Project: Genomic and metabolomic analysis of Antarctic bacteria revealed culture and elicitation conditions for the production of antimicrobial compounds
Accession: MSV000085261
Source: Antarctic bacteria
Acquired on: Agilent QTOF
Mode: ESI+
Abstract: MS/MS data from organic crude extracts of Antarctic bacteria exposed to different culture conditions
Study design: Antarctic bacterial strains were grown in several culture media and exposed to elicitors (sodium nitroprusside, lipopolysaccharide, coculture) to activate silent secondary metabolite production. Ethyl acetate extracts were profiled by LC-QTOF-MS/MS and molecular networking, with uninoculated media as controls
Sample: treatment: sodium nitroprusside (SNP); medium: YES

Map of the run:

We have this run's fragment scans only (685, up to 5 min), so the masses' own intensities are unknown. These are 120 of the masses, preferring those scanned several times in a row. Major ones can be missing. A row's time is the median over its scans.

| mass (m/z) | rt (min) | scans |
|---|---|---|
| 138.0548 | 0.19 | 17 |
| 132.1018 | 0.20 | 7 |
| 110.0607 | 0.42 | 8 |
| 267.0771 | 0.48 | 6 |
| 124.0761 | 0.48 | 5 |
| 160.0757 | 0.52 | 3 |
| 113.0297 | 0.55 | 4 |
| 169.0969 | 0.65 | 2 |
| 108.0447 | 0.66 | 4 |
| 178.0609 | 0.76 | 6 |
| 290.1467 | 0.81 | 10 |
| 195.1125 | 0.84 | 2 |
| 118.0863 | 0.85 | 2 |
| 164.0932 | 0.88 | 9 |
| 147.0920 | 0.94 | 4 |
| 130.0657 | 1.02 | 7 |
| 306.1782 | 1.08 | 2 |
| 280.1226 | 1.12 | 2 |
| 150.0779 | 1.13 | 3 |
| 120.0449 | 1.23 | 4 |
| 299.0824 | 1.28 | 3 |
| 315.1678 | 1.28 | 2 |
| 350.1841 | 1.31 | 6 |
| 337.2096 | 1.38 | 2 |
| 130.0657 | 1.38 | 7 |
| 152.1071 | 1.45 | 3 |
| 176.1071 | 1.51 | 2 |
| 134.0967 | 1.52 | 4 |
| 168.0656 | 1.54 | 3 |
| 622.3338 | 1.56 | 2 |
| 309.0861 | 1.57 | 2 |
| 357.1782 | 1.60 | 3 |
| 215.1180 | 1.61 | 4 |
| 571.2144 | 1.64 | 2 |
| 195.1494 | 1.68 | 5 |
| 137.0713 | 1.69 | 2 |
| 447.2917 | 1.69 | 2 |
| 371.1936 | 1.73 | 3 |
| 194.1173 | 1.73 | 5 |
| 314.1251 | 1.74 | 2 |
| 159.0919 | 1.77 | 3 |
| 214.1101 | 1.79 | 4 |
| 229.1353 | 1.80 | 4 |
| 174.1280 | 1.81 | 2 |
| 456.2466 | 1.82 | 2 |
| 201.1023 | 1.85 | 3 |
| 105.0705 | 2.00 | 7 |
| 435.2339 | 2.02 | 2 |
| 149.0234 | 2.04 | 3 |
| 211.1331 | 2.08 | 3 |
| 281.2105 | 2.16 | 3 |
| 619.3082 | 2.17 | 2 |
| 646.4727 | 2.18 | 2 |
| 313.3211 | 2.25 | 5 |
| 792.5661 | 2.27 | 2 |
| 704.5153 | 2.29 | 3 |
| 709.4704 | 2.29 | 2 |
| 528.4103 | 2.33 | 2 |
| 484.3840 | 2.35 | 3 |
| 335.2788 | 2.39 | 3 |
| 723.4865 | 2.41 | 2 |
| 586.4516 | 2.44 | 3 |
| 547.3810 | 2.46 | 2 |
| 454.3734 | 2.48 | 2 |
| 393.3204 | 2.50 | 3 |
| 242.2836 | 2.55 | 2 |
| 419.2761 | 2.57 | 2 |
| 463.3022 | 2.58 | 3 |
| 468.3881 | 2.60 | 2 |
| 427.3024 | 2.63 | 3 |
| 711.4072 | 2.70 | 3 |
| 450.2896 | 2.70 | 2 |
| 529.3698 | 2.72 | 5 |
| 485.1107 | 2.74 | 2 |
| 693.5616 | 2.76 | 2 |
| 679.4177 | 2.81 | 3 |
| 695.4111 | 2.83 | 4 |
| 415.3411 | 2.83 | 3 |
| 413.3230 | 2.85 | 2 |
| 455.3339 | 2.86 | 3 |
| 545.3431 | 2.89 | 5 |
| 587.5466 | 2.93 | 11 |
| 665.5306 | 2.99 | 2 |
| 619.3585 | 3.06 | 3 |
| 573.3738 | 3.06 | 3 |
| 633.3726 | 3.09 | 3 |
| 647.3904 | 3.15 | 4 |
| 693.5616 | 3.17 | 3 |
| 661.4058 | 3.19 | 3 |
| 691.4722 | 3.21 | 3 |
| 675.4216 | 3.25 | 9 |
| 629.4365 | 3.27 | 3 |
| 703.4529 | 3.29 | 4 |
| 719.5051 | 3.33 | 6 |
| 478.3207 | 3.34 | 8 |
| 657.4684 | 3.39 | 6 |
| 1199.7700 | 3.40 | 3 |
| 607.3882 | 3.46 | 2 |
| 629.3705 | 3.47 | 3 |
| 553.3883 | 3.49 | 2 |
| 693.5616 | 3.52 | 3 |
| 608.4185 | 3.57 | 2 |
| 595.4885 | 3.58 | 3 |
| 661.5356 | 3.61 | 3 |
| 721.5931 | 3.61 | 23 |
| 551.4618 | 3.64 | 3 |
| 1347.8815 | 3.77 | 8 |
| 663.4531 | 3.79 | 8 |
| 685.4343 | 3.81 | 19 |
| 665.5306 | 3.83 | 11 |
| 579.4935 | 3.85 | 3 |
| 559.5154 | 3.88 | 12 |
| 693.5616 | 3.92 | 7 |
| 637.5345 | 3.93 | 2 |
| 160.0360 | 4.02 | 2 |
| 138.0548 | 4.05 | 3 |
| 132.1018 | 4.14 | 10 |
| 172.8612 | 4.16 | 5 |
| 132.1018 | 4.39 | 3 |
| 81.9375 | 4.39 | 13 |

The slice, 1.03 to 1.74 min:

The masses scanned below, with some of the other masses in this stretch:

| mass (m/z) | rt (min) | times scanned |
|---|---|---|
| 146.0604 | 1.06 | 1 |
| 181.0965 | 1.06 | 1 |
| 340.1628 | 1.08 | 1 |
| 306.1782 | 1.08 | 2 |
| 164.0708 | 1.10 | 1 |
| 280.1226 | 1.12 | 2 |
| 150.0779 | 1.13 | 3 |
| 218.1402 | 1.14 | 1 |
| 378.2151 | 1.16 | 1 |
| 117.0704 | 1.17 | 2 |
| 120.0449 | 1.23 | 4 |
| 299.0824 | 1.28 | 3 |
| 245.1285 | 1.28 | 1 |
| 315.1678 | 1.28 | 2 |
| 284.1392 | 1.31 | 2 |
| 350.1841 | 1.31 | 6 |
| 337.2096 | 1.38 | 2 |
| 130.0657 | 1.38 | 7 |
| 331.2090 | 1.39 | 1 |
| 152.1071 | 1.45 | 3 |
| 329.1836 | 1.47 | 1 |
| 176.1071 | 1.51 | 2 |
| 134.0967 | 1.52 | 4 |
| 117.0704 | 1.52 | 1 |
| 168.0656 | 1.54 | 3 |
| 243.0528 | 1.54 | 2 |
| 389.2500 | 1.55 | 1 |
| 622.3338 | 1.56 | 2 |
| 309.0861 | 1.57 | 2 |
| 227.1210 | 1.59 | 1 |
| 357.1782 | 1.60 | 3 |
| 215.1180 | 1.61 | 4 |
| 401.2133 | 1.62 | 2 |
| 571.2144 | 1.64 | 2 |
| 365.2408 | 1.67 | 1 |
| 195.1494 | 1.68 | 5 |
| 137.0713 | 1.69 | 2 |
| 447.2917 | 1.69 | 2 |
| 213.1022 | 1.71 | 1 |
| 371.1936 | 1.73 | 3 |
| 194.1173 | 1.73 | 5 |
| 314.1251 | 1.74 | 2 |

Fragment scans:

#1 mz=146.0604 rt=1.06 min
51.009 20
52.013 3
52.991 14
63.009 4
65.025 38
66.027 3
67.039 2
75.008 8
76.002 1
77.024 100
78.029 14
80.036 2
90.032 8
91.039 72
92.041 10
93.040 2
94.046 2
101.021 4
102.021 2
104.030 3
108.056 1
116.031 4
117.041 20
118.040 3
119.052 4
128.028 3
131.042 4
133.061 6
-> Ion formula probably C9H8NO+. This scan alone may not settle the call. Some main peaks are unassigned, so the spectrum may be mixed.

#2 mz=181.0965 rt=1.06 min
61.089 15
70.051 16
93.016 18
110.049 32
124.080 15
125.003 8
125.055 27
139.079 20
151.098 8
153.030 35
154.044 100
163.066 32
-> The ion is C9H13N2O2+. This scan alone may not settle the call.

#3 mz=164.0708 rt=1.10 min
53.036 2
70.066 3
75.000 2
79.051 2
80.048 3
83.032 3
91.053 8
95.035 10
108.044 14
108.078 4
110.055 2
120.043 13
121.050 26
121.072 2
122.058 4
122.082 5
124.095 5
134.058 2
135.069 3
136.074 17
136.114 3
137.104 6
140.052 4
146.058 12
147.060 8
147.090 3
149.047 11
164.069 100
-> Likely formula C9H9NO2 ([M+H]+, ion C9H10NO2+). Confidence 0.89.
Structure candidates for C9H9NO2 [M+H]+, most likely first:
3,4-dihydro-2H-quinolizine-1,6-dione, O=C1CCCn2c1cccc2=O: 0.17
3-hydroxy-5-methyl-5,6-dihydrocyclopenta[b]pyridin-7-one, CC1CC(=O)c2ncc(O)cc21: 0.14
other: 0.69
Peak formulas, by exact mass:
164.069 C9H10NO2+ (precursor)
146.058 C9H8NO+
136.074 C8H10NO+
134.058 C8H8NO+
120.043 C7H6NO+
108.044 C6H6NO+
91.053 C7H7+

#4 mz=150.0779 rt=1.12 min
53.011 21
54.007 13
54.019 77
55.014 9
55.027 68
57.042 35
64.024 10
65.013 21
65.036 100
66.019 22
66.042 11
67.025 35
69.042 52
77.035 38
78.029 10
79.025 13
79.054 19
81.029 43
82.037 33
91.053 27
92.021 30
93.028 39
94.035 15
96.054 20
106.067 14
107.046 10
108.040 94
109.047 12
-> The ion is C6H8N5+. This scan alone may not settle the call. Some main peaks are unassigned, so the spectrum may be mixed.

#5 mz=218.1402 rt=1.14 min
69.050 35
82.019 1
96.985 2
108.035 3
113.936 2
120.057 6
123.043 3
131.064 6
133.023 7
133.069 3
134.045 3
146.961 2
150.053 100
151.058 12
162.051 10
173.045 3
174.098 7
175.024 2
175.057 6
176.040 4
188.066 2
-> Ion formula probably C11H16N5+. This scan alone may not settle the call. Some main peaks are unassigned, so the spectrum may be mixed.

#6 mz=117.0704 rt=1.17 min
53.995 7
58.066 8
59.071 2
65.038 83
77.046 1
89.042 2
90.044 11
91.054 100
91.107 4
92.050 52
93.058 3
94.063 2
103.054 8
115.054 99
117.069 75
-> Ion formula probably C9H9+. This scan alone may not settle the call. Confidence 0.89.
Peak formulas, by exact mass:
117.069 C9H9+ (precursor)
103.054 C8H7+
91.054 C7H7+
65.038 C5H5+

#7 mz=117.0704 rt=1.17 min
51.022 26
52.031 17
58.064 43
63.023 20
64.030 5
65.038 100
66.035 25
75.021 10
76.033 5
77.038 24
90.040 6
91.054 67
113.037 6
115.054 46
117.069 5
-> The ion is C9H9+. Confidence 0.90.
Peak formulas, by exact mass:
117.069 C9H9+ (precursor)
91.054 C7H7+
77.038 C6H5+
65.038 C5H5+
63.023 C5H3+
51.022 C4H3+

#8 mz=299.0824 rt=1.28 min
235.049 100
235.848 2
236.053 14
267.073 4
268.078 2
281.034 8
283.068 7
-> Candidate ion formulas, none certain: C16H15N2O2S+ 0.34.

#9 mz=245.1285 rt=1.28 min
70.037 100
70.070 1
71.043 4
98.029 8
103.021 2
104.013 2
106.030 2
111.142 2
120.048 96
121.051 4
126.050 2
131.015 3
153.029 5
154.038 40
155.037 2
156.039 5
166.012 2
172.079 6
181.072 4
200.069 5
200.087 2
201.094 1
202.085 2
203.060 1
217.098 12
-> Ion formula probably C14H17N2O2+. This scan alone may not settle the call. Some main peaks are unassigned, so the spectrum may be mixed.

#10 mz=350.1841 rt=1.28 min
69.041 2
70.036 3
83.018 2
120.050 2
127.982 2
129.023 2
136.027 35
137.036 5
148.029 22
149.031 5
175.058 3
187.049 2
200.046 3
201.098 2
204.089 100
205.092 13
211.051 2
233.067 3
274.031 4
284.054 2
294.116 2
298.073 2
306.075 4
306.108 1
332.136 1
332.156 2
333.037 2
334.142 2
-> Likely formula C16H23N5O4 ([M+H]+, ion C16H24N5O4+). This scan alone may not settle the call. Confidence 0.85.
Peak formulas, by exact mass:
137.036 C6H5N2O2+

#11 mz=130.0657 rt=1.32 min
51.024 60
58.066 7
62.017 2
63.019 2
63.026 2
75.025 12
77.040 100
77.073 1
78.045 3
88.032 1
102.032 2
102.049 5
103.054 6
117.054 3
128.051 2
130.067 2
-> The ion is C9H8N+. May be an in-source fragment. Confidence 1.00.
Peak formulas, by exact mass:
103.054 C8H7+
77.040 C6H5+
51.024 C4H3+

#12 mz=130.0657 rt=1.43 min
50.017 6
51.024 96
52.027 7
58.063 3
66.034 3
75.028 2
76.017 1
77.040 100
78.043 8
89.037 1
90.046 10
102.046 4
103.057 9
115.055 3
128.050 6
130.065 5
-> The ion is C9H8N+. Confidence 1.00.
Peak formulas, by exact mass:
130.065 C9H8N+ (precursor)
77.040 C6H5+
51.024 C4H3+

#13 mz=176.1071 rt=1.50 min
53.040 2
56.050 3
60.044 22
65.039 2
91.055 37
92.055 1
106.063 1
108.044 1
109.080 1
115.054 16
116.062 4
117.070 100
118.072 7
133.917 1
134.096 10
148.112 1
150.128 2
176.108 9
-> The ion is C11H14NO+. Confidence 1.00.
Structure candidates for C11H13NO [M+H]+, most likely first:
4-benzyl-2-methyl-4,5-dihydro-1,3-oxazole, CC1=NC(Cc2ccccc2)CO1: 0.13
other: 0.87
Peak formulas, by exact mass:
176.108 C11H14NO+ (precursor)
134.096 C9H12N+
117.070 C9H9+
115.054 C9H7+
91.055 C7H7+
60.044 C2H6NO+

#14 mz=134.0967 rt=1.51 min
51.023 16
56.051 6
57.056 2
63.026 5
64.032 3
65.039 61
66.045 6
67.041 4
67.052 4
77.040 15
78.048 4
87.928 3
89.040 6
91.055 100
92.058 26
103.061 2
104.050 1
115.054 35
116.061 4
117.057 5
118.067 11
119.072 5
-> The ion is C9H12N+. Confidence 0.92.
Peak formulas, by exact mass:
91.055 C7H7+
77.040 C6H5+
65.039 C5H5+
51.023 C4H3+

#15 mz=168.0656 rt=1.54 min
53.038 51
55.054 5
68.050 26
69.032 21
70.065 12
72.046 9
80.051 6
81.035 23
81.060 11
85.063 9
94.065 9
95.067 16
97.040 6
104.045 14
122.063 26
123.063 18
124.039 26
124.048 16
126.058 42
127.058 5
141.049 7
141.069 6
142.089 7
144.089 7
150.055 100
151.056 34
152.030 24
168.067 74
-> Likely formula C8H9NO3 ([M+H]+, ion C8H10NO3+). Confidence 0.90.
Structure candidates for C8H9NO3 [M+H]+, most likely first:
Pyridoxal, Cc1ncc(CO)c(C=O)c1O: 0.07
1-(3-amino-2,4-dihydroxyphenyl)ethanone, CC(=O)c1ccc(O)c(N)c1O: 0.04
other: 0.89
Peak formulas, by exact mass:
168.067 C8H10NO3+ (precursor)
150.055 C8H8NO2+
124.039 C6H6NO2+
94.065 C6H8N+
70.065 C4H8N+
69.032 C4H5O+
68.050 C4H6N+
55.054 C4H7+
53.038 C4H5+

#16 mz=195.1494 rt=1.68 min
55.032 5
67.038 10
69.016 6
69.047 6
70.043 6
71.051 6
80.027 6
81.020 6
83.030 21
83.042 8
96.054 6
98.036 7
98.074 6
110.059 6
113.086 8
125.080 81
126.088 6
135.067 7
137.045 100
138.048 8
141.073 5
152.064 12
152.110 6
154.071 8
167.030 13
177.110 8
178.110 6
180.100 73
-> Ion formula probably C11H19N2O+. This scan alone may not settle the call. Some main peaks are unassigned, so the spectrum may be mixed.

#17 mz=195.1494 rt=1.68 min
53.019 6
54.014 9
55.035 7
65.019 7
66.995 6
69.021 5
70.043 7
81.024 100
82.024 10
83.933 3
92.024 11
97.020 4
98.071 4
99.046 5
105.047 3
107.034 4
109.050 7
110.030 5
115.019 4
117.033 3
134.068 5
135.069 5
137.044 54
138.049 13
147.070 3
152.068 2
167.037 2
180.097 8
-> The ion is C11H19N2O+. This scan alone may not settle the call. Some main peaks are unassigned, so the spectrum may be mixed.

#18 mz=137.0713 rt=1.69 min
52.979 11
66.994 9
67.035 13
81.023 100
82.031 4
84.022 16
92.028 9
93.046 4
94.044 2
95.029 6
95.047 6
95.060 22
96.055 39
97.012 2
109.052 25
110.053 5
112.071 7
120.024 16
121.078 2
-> Ion formula probably C7H9N2O+. This scan alone may not settle the call.

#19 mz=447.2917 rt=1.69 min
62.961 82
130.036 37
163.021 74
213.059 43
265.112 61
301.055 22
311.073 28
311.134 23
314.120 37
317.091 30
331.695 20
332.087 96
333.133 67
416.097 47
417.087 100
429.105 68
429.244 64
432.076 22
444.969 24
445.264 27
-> The ion is C21H44NaO8+. This ion alone may not settle the call.

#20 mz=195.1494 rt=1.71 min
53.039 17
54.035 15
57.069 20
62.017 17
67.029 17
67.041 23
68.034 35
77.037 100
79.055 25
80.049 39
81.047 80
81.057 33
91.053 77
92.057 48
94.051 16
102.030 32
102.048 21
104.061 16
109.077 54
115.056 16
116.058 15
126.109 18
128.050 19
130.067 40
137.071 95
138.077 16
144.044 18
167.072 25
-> The ion is C11H19N2O+. This scan alone may not settle the call. Confidence 0.96.
Peak formulas, by exact mass:
137.071 C7H9N2O+
109.077 C6H9N2+
91.053 C7H7+
80.049 C5H6N+
79.055 C6H7+
77.037 C6H5+
67.029 C3H3N2+
57.069 C4H9+
54.035 C3H4N+
53.039 C4H5+

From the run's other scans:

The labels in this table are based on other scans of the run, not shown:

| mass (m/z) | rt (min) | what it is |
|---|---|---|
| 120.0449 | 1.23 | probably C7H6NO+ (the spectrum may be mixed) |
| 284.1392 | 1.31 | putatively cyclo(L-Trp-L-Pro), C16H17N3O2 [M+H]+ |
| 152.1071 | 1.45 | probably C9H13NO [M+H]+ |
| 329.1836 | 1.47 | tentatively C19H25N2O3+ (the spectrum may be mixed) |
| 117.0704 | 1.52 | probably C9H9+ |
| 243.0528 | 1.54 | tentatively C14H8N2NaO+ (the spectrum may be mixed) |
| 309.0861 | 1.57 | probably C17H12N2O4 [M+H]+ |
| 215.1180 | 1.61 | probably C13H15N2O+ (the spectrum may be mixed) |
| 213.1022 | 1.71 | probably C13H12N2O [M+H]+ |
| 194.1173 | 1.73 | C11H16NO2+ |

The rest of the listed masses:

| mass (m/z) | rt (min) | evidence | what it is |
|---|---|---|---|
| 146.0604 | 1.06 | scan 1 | tentatively C9H8NO+ (the spectrum may be mixed) |
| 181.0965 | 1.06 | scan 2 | probably C9H13N2O2+ |
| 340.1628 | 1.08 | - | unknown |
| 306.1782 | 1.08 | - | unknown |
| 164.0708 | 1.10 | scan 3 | probably C9H9NO2 [M+H]+ |
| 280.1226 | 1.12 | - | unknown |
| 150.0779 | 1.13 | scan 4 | probably C6H8N5+ (the spectrum may be mixed) |
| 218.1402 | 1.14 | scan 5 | tentatively C11H16N5+ (the spectrum may be mixed) |
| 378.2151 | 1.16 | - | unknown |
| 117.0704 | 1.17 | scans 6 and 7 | tentatively C9H9+ |
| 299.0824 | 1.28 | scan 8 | unknown |
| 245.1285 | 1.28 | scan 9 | tentatively C14H17N2O2+ (the spectrum may be mixed) |
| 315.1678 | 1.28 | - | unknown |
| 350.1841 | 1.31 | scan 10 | probably C16H23N5O4 [M+H]+ |
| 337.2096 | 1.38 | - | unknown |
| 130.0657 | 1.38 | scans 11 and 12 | C9H8N+ |
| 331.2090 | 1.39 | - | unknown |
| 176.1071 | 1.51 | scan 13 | C11H14NO+ |
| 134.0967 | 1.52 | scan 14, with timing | probably [M+H-H2O]+ of the molecule that gives 152.1071 (C9H13NO) |
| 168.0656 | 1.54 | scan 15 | probably C8H9NO3 [M+H]+ |
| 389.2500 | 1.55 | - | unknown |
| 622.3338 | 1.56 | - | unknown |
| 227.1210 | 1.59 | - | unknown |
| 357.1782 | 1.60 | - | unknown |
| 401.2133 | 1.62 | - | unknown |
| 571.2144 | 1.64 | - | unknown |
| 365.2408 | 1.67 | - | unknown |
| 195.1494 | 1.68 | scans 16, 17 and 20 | tentatively C11H19N2O+ (the spectrum may be mixed) |
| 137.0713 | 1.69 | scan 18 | tentatively C7H9N2O+ |
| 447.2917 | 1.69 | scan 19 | probably C21H44NaO8+ |
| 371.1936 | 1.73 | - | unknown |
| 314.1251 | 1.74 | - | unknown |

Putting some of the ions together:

- At 1.45 min, 2 masses probably come from one molecule, C9H13NO: 152.1071 [M+H]+ and 134.0967 [M+H-H2O]+.